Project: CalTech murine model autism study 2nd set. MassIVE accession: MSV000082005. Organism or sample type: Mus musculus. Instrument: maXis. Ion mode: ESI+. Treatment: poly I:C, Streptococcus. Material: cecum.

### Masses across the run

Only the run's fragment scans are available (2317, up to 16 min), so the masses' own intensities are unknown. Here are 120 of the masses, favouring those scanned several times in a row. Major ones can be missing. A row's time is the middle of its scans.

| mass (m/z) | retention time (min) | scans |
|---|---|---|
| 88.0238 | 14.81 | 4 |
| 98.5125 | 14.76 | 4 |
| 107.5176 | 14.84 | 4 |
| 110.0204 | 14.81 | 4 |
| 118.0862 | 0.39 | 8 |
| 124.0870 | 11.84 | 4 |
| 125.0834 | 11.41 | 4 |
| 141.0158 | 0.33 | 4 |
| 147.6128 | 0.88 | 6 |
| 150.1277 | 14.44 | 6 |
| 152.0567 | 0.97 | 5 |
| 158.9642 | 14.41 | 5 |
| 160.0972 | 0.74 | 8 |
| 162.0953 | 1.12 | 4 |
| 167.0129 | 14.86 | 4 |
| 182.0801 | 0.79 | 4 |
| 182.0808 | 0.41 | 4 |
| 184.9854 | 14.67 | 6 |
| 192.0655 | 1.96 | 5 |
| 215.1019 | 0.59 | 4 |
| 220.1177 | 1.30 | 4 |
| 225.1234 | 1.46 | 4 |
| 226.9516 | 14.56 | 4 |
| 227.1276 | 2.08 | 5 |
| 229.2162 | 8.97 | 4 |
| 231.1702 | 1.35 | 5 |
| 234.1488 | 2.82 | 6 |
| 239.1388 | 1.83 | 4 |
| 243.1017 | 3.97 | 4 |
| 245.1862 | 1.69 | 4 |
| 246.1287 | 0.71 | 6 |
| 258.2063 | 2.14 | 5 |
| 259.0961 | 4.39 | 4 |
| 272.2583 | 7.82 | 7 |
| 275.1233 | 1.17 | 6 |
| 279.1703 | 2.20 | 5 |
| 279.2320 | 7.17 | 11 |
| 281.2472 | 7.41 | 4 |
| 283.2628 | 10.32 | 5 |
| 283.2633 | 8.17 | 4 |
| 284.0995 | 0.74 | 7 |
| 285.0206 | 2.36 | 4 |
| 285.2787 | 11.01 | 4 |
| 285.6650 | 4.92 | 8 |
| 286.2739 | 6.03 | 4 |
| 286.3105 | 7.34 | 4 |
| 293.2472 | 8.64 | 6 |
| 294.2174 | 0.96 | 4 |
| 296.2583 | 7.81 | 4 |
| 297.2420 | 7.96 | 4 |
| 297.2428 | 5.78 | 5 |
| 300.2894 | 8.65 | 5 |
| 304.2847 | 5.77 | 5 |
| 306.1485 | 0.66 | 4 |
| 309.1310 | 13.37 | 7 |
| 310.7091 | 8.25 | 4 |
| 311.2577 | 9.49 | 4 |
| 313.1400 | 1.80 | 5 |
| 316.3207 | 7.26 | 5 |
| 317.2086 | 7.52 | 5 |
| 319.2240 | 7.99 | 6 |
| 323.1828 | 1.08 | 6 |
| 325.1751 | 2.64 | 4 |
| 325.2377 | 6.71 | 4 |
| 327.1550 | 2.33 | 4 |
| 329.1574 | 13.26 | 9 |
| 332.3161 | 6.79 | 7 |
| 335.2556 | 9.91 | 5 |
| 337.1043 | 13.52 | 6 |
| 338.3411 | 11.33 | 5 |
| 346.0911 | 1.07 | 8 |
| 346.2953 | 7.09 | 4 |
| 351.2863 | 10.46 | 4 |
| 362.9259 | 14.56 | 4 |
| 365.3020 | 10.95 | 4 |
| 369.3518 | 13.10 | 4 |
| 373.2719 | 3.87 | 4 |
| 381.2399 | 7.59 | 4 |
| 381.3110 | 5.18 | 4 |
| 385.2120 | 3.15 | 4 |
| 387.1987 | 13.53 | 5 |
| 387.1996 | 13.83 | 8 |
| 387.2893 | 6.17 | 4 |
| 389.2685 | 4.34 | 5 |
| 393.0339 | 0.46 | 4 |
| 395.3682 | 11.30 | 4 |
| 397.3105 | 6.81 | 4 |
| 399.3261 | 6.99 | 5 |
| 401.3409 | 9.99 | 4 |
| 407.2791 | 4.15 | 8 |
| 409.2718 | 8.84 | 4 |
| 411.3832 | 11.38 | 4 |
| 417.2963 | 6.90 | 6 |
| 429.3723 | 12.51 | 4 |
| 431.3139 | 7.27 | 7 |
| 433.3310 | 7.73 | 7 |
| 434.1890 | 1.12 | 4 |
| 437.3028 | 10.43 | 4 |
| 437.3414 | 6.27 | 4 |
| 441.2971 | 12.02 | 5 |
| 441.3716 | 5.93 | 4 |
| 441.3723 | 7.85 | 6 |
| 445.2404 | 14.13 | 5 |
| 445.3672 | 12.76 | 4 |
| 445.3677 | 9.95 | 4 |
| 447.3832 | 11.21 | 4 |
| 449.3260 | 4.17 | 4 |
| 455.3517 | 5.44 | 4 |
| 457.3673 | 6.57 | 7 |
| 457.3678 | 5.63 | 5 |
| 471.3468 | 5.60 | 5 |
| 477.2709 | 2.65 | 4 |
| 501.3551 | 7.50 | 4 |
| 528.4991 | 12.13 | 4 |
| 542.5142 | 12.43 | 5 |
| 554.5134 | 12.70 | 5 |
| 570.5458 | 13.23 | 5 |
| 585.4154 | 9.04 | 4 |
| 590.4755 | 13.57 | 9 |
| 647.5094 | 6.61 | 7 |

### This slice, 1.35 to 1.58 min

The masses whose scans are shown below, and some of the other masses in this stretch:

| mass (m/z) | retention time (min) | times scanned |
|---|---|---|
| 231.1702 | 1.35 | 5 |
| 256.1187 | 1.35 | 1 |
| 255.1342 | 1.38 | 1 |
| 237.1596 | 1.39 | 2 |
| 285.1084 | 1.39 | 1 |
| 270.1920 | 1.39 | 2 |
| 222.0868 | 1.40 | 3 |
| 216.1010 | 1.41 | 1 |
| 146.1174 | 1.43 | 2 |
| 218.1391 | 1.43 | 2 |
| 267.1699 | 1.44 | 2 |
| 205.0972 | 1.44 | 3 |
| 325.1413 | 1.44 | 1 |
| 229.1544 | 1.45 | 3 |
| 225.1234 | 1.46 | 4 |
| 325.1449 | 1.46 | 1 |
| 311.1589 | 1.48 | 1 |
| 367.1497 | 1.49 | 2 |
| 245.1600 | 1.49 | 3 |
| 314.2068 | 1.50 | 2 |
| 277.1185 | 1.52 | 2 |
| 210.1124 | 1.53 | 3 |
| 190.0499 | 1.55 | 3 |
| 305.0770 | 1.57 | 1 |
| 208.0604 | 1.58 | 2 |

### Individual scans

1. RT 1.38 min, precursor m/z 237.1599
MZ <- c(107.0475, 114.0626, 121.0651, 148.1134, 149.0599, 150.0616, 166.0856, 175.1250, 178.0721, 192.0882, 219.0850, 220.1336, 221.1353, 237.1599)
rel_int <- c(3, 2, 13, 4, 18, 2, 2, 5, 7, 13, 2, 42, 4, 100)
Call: Likely formula C13H20N2O2 ([M+H]+, ion C13H21N2O2+).
Annotated peaks: 237.1599 = C13H21N2O2+ (precursor) | 220.1336 = C13H18NO2+ loss of NH3 | 166.0856 = C9H12NO2+ loss of C4H9N | 149.0599 = C9H9O2+ loss of C4H12N2 | 121.0651 = C8H9O+ loss of C5H12N2O

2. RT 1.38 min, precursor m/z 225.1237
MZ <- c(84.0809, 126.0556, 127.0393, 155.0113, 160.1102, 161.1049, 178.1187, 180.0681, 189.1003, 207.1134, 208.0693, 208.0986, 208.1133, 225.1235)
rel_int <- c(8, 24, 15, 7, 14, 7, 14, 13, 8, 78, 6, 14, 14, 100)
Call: Likely formula C11H16N2O3 ([M+H]+, ion C11H17N2O3+).
Annotated peaks: 225.1235 = C11H17N2O3+ (precursor) | 207.1134 = C11H15N2O2+ loss of H2O | 127.0393 = C6H7O3+ loss of C5H10N2 | 126.0556 = C6H8NO2+ loss of C5H9NO | 84.0809 = C5H10N+ loss of C6H7NO3

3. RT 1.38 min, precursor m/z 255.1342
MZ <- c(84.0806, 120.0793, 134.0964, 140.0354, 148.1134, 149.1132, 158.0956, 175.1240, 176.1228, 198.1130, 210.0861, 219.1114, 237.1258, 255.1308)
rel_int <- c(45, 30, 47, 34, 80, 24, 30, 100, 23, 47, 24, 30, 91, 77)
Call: Precursor loses 2 H2O to 219.1114. By mass alone: 134.0964 C9H12N+, 84.0806 C5H10N+. Possible markers: 84.0806 (lysine or pipecolate immonium). Formula: undetermined. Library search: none.

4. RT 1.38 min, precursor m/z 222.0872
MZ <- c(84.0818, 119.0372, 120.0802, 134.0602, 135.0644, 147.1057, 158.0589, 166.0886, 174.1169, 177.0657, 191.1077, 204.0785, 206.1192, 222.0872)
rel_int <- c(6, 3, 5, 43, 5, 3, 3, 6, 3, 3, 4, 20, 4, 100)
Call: Ion formula probably C10H12N3O3+.
Annotated peaks: 222.0872 = C10H12N3O3+ (precursor) | 177.0657 = C9H9N2O2+ loss of CH3NO | 134.0602 = C8H8NO+ loss of C2H4N2O2 | 120.0802 = C8H10N+ loss of C2H2N2O3

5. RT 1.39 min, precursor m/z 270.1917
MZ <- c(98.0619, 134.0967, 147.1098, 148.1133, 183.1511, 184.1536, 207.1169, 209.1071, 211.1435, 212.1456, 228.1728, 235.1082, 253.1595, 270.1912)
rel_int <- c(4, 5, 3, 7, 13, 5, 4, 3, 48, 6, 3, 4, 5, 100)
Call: Ion formula probably C12H24N5O2+. This scan alone may not settle the call.
Structure candidates for C12H23N5O2 [M+H]+, most likely first: cyclo(L-Leu-Arg), CC(C)CC1NC(=O)C(CCCNC(=N)N)NC1=O (0.24) | CCC(C)C1NC(=O)C(CCCNC(=N)N)NC1=O (in silico) (0.03) | something else (0.73)
Annotated peaks: 270.1912 = C12H24N5O2+ (precursor) | 211.1435 = C11H19N2O2+ loss of CH5N3 | 148.1133 = C10H14N+ loss of C2H10N4O2 | 134.0967 = C9H12N+ loss of C3H12N4O2

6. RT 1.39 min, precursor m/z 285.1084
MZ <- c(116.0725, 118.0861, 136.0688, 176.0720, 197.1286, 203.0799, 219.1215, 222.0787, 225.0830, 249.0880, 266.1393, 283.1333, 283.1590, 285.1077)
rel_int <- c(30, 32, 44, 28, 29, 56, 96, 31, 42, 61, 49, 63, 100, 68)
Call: Precursor loses 2 H2O to 249.0880. By mass alone: 118.0861 C5H12NO2+. Formula: undetermined. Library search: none.

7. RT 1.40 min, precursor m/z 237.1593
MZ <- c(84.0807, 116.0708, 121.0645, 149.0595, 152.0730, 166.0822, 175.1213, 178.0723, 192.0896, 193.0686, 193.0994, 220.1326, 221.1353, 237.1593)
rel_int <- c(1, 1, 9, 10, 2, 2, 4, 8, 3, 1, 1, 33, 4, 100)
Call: Likely formula C13H20N2O2 ([M+H]+, ion C13H21N2O2+).
Annotated peaks: 237.1593 = C13H21N2O2+ (precursor) | 220.1326 = C13H18NO2+ loss of NH3 | 149.0595 = C9H9O2+ loss of C4H12N2 | 121.0645 = C8H9O+ loss of C5H12N2O

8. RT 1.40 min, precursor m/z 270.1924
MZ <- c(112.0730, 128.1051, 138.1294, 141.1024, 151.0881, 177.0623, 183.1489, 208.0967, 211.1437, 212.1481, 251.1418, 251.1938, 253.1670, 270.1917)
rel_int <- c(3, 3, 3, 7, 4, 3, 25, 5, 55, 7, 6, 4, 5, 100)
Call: Likely formula C12H23N5O2 ([M+H]+, ion C12H24N5O2+).
Structure candidates for C12H23N5O2 [M+H]+, most likely first: cyclo(L-Leu-Arg), CC(C)CC1NC(=O)C(CCCNC(=N)N)NC1=O (0.38) | CCC(C)C1NC(=O)C(CCCNC(=N)N)NC1=O (in silico) (0.05) | something else (0.57)
Annotated peaks: 270.1917 = C12H24N5O2+ (precursor) | 253.1670 = C12H21N4O2+ loss of NH3 | 211.1437 = C11H19N2O2+ loss of CH5N3 | 183.1489 = C10H19N2O+ loss of C2H5N3O | 141.1024 = C7H13N2O+ loss of C5H11N3O

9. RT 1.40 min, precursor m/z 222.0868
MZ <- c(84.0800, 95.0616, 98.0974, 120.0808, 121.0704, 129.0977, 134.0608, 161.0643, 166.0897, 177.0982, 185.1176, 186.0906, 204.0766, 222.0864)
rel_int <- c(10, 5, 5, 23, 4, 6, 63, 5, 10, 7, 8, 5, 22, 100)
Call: Ion formula probably C10H12N3O3+. This scan alone may not settle the call.
Annotated peaks: 222.0864 = C10H12N3O3+ (precursor) | 204.0766 = C10H10N3O2+ loss of H2O | 134.0608 = C8H8NO+ loss of C2H4N2O2 | 120.0808 = C8H10N+ loss of C2H2N2O3 | 95.0616 = C5H7N2+ loss of C5H5NO3

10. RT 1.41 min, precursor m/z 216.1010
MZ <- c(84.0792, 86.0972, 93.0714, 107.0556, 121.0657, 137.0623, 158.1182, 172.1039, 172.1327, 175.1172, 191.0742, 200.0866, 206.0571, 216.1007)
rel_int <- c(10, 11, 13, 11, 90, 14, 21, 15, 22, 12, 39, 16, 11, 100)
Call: Ion formula probably C13H14NO2+. This scan alone may not settle the call.

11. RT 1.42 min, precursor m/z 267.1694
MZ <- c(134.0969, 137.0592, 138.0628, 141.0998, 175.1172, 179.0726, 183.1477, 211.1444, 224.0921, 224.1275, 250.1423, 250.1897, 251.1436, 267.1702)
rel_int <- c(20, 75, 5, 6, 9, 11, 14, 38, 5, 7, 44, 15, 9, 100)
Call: Likely formula C14H22N2O3 ([M+H]+, ion C14H23N2O3+). This scan alone may not settle the call.
Structure candidates for C14H22N2O3 [M+H]+, most likely first: COc1cc(CCC(=O)NCCCCN)ccc1O (0.11) | something else (0.89)
Annotated peaks: 267.1702 = C14H23N2O3+ (precursor) | 250.1423 = C14H20NO3+ loss of NH3 | 224.1275 = C12H18NO3+ loss of C2H5N | 211.1444 = C11H19N2O2+ loss of C3H4O | 183.1477 = C10H19N2O+ loss of C4H4O2 | 137.0592 = C8H9O2+ loss of C6H14N2O | 134.0969 = C9H12N+ loss of C5H11NO3

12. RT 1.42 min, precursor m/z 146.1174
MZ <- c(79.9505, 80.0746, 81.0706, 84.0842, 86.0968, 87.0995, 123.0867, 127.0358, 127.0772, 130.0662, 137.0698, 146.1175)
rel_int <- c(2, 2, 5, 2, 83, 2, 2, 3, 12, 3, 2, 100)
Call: Ion formula C7H16NO2+; adduct and structure open. This scan alone may not settle the call.
Annotated peaks: 146.1175 = C7H16NO2+ (precursor) | 86.0968 = C5H12N+ loss of C2H4O2 | 81.0706 = C6H9+

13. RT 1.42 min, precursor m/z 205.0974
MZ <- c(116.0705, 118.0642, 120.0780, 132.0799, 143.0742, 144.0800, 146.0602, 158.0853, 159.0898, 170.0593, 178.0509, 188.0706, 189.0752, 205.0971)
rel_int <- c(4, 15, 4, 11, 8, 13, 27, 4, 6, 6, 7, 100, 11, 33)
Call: Formula C11H12N2O2, ion [M+H]+. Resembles Tryptophan (NC(Cc1c[nH]c2ccccc12)C(=O)O) but not peak for peak; possibly an isomer. The isomer O=C(O)CNCc1c[nH]c2ccccc12 fits about as well.
Annotated peaks: 205.0971 = C11H13N2O2+ (precursor) | 188.0706 = C11H10NO2+ loss of NH3 | 170.0593 = C11H8NO+ loss of H2O + NH3 | 146.0602 = C9H8NO+ loss of C2H5NO | 144.0800 = C10H10N+ loss of CH3NO2 | 132.0799 = C9H10N+ loss of C2H3NO2 | 118.0642 = C8H8N+ loss of C3H5NO2

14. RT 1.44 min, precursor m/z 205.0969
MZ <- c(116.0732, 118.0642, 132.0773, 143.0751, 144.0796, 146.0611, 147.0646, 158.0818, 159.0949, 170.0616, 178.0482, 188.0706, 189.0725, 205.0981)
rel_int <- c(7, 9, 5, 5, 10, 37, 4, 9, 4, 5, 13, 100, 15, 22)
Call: [M+H]+ of C11H12N2O2, probably 2-(1H-indol-3-ylmethylamino)acetic acid, O=C(O)CNCc1c[nH]c2ccccc12. This scan alone may not settle the call.
Structure candidates for C11H12N2O2 [M+H]+, most likely first: 2-(1H-indol-3-ylmethylamino)acetic acid, O=C(O)CNCc1c[nH]c2ccccc12 (0.74) | Tryptophan, NC(Cc1c[nH]c2ccccc12)C(=O)O (0.10) | something else (0.16)
Annotated peaks: 205.0981 = C11H13N2O2+ (precursor) | 188.0706 = C11H10NO2+ loss of NH3 | 146.0611 = C9H8NO+ loss of C2H5NO | 144.0796 = C10H10N+ loss of CH3NO2 | 118.0642 = C8H8N+ (*c1c[nH]c2ccccc12)

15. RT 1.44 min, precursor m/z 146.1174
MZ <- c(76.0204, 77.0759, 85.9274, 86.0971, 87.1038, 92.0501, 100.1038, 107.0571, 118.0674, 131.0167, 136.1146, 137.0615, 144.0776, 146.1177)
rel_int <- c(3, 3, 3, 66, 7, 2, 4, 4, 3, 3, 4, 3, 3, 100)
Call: Ion formula C7H16NO2+; adduct and structure open. This scan alone may not settle the call.
Annotated peaks: 146.1177 = C7H16NO2+ (precursor) | 86.0971 = C5H12N+ loss of C2H4O2

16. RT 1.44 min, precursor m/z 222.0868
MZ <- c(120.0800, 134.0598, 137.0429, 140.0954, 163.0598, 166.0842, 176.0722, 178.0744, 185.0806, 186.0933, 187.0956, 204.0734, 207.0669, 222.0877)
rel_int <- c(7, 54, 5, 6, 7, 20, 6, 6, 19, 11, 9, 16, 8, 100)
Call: Ion formula probably C10H12N3O3+. This scan alone may not settle the call.

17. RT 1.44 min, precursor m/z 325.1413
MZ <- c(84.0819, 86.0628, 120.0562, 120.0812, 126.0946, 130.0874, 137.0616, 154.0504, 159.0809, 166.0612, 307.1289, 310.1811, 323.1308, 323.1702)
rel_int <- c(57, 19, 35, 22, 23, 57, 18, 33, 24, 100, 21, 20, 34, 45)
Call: Precursor loses H2O to 307.1289. By mass alone: 130.0874 C6H12NO2+, 120.0812 C8H10N+, 84.0819 C5H10N+. Possible markers: 120.0812 (phenylalanine immonium), 84.0819 (lysine or pipecolate immonium). Formula candidates: C15H21N2O6+ 0.38. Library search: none.

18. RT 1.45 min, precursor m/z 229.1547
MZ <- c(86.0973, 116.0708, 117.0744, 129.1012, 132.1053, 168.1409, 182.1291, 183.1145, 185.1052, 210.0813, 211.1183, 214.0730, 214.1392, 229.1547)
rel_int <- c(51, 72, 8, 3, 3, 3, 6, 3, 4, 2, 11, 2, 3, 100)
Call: Likely formula C11H20N2O3 ([M+H]+, ion C11H21N2O3+). Class: Carboxylic acids and derivatives.
Structure candidates for C11H20N2O3 [M+H]+, most likely first: H-Ile-Pro-OH, CCC(C)C(N)C(=O)N1CCCC1C(=O)O (0.13) | Leucylproline, CC(C)CC(N)C(=O)N1CCCC1C(=O)O (0.09) | something else (0.78)
Annotated peaks: 229.1547 = C11H21N2O3+ (precursor) | 116.0708 = C5H10NO2+ loss of C6H11NO | 86.0973 = C5H12N+ loss of C6H9NO3

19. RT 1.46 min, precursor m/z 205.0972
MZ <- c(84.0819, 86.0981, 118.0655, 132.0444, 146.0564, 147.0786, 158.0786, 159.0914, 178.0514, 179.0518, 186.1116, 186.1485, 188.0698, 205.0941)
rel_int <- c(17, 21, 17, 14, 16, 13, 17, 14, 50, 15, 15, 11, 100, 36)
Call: Likely formula C11H12N2O2 ([M+H]+, ion C11H13N2O2+).

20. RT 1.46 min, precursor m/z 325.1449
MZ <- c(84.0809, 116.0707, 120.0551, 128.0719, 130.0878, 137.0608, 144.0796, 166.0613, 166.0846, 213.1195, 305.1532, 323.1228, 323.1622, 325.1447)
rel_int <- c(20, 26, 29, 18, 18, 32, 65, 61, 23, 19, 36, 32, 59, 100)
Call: By mass alone: 137.0608 C8H9O2+, 116.0707 C5H10NO2+, 84.0809 C5H10N+. Possible markers: 84.0809 (lysine or pipecolate immonium). Formula: undetermined. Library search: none.

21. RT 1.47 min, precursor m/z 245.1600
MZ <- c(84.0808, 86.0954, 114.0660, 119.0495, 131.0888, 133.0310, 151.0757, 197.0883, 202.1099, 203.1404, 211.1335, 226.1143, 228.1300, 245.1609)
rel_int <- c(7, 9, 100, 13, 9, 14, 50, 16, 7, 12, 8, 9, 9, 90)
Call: Likely formula C10H20N4O3 ([M+H]+, ion C10H21N4O3+). This scan alone may not settle the call.
Annotated peaks: 245.1609 = C10H21N4O3+ (precursor) | 203.1404 = C9H19N2O3+ loss of CH2N2 | 119.0495 = C8H7O+ | 114.0660 = C4H8N3O+ loss of C6H13NO2 | 86.0954 = C5H12N+ loss of C5H9N3O3 | 84.0808 = C5H10N+ loss of C5H11N3O3

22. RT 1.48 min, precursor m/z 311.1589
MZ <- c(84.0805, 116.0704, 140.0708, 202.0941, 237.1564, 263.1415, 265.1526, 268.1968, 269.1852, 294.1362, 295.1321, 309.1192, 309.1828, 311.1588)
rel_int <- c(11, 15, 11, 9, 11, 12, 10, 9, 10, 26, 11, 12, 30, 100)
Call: Precursor loses CH2O2 to 265.1526, C2H2O3 to 237.1564. By mass alone: 116.0704 C5H10NO2+, 84.0805 C5H10N+. Possible markers: 84.0805 (lysine or pipecolate immonium). Formula: undetermined. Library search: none.

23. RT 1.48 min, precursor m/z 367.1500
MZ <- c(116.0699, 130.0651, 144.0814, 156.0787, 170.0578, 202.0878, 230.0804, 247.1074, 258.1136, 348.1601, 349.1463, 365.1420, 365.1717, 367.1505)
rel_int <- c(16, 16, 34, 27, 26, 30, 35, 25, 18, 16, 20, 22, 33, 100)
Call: By mass alone: 144.0814 C10H10N+, 130.0651 C9H8N+, 116.0699 C5H10NO2+. Possible markers: 130.0651 (indole methylene). Formula: undetermined. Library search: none.

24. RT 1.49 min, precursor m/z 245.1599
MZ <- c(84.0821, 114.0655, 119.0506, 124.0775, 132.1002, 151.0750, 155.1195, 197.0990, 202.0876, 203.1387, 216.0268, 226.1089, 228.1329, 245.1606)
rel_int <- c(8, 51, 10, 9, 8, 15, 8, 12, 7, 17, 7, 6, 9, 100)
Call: Ion formula probably C10H21N4O3+. This scan alone may not settle the call.
Annotated peaks: 245.1606 = C10H21N4O3+ (precursor) | 228.1329 = C10H18N3O3+ loss of NH3 | 203.1387 = C9H19N2O3+ loss of CH2N2 | 114.0655 = C4H8N3O+ loss of C6H13NO2

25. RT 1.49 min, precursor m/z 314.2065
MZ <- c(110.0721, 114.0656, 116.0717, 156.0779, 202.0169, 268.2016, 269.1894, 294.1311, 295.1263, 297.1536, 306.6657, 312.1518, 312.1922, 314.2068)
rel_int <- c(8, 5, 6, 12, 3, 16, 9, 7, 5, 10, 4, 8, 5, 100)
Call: Ion formula probably C15H28N3O4+. The call may need more than this one scan.

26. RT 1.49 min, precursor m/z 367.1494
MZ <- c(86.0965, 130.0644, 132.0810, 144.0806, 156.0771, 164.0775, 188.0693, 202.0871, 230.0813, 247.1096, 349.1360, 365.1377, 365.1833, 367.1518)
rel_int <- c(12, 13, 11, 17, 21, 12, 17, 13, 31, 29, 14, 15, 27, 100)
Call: [M+H]+ of C17H22N2O7; probably 1-beta-D-Glucopyranosyl-L-tryptophan, NC(Cc1cn(C2OC(CO)C(O)C(O)C2O)c2ccccc12)C(=O)O or a near isomer. This scan alone may not settle the call.
Structure candidates for C17H22N2O7 [M+H]+, most likely first: 1-beta-D-Glucopyranosyl-L-tryptophan, NC(Cc1cn(C2OC(CO)C(O)C(O)C2O)c2ccccc12)C(=O)O (0.41) | NC(Cc1c[nH]c2ccccc12)C(=O)OC1C(O)OC(CO)C(O)C1O (0.05) | NC(Cc1c[nH]c2ccccc12)C(=O)OCC1OC(O)C(O)C(O)C1O (0.04) | Tryptophan 2-C-mannoside, NC(Cc1c(C2OC(CO)C(O)C(O)C2O)[nH]c2ccccc12)C(=O)O (0.03) | something else (0.47)
Annotated peaks: 367.1518 = C17H23N2O7+ (precursor) | 247.1096 = C13H15N2O3+ loss of C4H8O4 | 230.0813 = C13H12NO3+ loss of C4H11NO4 | 202.0871 = C12H12NO2+ loss of C5H11NO5 | 188.0693 = C11H10NO2+ loss of C6H13NO5 | 144.0806 = C10H10N+ | 132.0810 = C9H10N+ | 130.0644 = C9H8N+ | 86.0965 = C5H12N+

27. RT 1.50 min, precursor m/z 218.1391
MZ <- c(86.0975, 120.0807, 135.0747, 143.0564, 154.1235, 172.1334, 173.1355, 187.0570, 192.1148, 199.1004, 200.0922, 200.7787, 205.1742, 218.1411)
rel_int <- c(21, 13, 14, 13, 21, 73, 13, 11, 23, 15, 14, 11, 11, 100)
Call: Precursor loses CH2O2 to 172.1334, CH2O2 + H2O to 154.1235, C5H8O4 to 86.0975. By mass alone: 154.1235 C9H16NO+, 86.0975 C5H12N+. Possible markers: 86.0975 (leucine or isoleucine immonium). Formula: undetermined. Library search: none.

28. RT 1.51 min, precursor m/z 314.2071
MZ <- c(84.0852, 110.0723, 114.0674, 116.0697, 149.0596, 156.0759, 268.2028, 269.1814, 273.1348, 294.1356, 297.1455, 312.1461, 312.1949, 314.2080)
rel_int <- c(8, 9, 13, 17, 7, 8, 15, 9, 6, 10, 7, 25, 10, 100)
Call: Ion formula probably C15H28N3O4+. The call may need more than this one scan.

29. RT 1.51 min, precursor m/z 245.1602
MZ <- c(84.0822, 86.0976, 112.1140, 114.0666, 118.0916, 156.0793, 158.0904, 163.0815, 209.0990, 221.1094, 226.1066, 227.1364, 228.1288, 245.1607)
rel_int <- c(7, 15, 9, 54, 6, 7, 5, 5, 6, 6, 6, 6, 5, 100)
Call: Ion formula probably C10H21N4O3+.
Annotated peaks: 245.1607 = C10H21N4O3+ (precursor) | 163.0815 = C4H11N4O3+ loss of C6H10 | 114.0666 = C4H8N3O+ loss of C6H13NO2 | 86.0976 = C5H12N+ loss of C5H9N3O3

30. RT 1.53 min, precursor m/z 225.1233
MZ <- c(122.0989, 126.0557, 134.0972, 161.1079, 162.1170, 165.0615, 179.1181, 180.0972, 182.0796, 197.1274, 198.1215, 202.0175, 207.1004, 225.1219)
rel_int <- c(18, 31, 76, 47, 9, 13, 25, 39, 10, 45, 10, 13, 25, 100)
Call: Likely formula C11H16N2O3 ([M+H]+, ion C11H17N2O3+).
Annotated peaks: 225.1219 = C11H17N2O3+ (precursor) | 197.1274 = C10H17N2O2+ loss of CO | 179.1181 = C10H15N2O+ loss of CH2O2 | 161.1079 = C10H13N2+ loss of CH2O2 + H2O | 134.0972 = C9H12N+ loss of C2H5NO3 | 126.0557 = C6H8NO2+ loss of C5H9NO

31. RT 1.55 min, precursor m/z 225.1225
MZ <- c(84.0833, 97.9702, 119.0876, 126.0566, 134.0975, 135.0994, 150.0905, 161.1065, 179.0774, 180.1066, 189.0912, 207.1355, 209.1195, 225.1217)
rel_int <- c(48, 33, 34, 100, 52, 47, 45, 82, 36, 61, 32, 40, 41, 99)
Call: Ion formula C11H17N2O3+; adduct and structure open. This scan alone may not settle the call. Much of the strong signal is not assigned to this ion.

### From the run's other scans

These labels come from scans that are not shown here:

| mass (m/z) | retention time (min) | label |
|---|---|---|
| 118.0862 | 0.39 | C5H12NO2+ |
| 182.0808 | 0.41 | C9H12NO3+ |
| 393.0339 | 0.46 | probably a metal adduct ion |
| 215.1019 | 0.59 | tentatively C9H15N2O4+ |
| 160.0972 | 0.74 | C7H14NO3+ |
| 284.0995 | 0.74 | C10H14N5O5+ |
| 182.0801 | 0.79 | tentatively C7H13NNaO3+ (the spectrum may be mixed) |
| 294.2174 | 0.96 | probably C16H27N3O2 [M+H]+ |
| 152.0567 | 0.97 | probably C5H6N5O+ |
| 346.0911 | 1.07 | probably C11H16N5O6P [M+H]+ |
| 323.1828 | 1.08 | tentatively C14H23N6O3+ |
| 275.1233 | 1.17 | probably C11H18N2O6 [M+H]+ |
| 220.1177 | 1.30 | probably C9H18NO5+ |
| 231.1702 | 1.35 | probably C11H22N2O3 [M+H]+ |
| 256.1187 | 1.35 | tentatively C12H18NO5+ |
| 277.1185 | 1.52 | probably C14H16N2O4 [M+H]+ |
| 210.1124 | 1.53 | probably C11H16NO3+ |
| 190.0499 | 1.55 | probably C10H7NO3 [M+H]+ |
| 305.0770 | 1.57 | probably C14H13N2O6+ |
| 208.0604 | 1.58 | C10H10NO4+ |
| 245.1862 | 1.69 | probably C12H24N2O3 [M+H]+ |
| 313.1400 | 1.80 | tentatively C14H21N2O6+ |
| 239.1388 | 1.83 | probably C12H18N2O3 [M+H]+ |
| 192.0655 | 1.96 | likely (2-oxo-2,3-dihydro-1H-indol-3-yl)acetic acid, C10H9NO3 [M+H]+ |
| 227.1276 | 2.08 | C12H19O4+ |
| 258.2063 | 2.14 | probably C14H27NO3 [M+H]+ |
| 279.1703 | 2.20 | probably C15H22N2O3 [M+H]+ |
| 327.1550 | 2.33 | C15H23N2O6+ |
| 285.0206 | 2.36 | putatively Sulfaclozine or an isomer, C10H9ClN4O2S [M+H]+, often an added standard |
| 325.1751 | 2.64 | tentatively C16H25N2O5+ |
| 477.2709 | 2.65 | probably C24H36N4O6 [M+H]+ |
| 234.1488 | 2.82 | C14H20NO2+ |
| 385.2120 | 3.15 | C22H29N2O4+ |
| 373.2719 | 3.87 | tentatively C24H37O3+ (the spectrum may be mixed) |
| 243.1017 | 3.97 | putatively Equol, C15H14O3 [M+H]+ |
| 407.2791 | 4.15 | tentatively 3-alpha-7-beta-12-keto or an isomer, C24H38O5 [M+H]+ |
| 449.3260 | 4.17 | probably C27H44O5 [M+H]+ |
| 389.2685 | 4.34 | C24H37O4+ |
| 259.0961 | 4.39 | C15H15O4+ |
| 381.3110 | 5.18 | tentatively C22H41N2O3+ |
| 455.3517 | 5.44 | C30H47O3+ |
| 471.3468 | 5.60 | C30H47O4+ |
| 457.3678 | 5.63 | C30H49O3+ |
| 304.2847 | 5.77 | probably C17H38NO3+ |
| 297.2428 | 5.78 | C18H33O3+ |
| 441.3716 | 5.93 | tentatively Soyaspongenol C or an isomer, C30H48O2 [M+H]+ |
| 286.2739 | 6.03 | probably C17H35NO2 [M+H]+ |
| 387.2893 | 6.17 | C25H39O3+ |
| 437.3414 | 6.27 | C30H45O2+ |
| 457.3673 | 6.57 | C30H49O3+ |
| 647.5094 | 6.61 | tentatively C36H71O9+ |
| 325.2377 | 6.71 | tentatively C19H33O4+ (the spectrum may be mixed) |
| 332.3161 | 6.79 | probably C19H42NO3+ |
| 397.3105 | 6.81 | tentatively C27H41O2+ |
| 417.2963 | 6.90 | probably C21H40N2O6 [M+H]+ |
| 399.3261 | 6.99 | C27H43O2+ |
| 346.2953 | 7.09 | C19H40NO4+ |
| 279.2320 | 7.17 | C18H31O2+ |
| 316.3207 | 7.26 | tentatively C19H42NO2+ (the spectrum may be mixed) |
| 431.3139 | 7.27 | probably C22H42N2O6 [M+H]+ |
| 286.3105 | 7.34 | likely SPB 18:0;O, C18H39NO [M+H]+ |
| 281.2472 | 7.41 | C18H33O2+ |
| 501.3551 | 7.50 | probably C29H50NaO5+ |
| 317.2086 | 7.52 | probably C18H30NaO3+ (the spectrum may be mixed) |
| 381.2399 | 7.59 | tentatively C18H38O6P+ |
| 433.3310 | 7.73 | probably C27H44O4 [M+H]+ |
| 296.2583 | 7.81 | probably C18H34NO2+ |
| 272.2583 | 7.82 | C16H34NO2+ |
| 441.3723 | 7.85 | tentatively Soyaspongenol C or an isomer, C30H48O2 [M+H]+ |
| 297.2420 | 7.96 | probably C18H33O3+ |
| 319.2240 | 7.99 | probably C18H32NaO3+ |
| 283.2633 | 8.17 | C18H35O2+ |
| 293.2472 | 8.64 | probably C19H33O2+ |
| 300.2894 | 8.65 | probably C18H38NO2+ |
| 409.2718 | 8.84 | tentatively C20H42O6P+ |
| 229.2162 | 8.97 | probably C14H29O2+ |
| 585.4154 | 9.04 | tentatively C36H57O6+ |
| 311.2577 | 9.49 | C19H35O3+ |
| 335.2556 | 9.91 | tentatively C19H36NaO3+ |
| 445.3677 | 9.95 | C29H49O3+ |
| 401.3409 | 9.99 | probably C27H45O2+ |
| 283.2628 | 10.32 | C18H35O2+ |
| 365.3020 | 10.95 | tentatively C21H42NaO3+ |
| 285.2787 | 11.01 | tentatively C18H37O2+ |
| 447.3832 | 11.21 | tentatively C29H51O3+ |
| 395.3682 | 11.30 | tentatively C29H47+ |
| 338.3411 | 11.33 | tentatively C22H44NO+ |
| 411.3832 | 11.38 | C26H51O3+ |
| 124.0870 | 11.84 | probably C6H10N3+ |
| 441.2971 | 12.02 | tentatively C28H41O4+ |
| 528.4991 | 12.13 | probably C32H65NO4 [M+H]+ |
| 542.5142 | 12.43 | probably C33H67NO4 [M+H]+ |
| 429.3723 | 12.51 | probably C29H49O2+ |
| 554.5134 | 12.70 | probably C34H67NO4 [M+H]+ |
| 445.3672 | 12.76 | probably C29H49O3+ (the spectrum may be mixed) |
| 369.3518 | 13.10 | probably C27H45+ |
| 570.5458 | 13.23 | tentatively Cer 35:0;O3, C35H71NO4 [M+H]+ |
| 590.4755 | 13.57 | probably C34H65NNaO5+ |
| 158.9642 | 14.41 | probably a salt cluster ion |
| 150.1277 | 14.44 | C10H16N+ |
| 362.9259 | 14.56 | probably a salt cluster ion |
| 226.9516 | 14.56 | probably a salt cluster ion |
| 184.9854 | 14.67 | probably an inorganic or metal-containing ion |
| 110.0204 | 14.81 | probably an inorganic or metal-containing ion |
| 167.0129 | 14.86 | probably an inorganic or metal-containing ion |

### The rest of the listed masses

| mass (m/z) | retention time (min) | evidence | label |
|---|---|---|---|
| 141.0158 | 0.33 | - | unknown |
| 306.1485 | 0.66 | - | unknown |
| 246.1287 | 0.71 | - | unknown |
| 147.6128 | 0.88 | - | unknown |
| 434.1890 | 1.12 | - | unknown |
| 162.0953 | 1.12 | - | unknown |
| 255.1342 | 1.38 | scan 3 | unknown |
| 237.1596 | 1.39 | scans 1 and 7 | probably C13H20N2O2 [M+H]+ |
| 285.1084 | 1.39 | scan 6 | unknown |
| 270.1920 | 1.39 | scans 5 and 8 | probably C12H23N5O2 [M+H]+ |
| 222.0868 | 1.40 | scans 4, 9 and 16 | tentatively C10H12N3O3+ |
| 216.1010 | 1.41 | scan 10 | tentatively C13H14NO2+ |
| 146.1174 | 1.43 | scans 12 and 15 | probably C7H16NO2+ |
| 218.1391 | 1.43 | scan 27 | unknown |
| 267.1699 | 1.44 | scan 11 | probably C14H22N2O3 [M+H]+ |
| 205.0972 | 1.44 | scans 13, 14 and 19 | likely 2-(1H-indol-3-ylmethylamino)acetic acid, C11H12N2O2 [M+H]+ |
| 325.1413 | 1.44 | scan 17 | unknown |
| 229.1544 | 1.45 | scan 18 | probably C11H20N2O3 [M+H]+ |
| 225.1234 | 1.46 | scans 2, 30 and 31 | probably C11H16N2O3 [M+H]+ |
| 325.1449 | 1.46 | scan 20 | unknown |
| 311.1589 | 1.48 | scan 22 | unknown |
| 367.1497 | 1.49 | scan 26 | likely 1-beta-D-Glucopyranosyl-L-tryptophan or an isomer, C17H22N2O7 [M+H]+ |
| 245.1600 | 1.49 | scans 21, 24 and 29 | probably C10H20N4O3 [M+H]+ |
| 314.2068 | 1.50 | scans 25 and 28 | tentatively C15H28N3O4+ |
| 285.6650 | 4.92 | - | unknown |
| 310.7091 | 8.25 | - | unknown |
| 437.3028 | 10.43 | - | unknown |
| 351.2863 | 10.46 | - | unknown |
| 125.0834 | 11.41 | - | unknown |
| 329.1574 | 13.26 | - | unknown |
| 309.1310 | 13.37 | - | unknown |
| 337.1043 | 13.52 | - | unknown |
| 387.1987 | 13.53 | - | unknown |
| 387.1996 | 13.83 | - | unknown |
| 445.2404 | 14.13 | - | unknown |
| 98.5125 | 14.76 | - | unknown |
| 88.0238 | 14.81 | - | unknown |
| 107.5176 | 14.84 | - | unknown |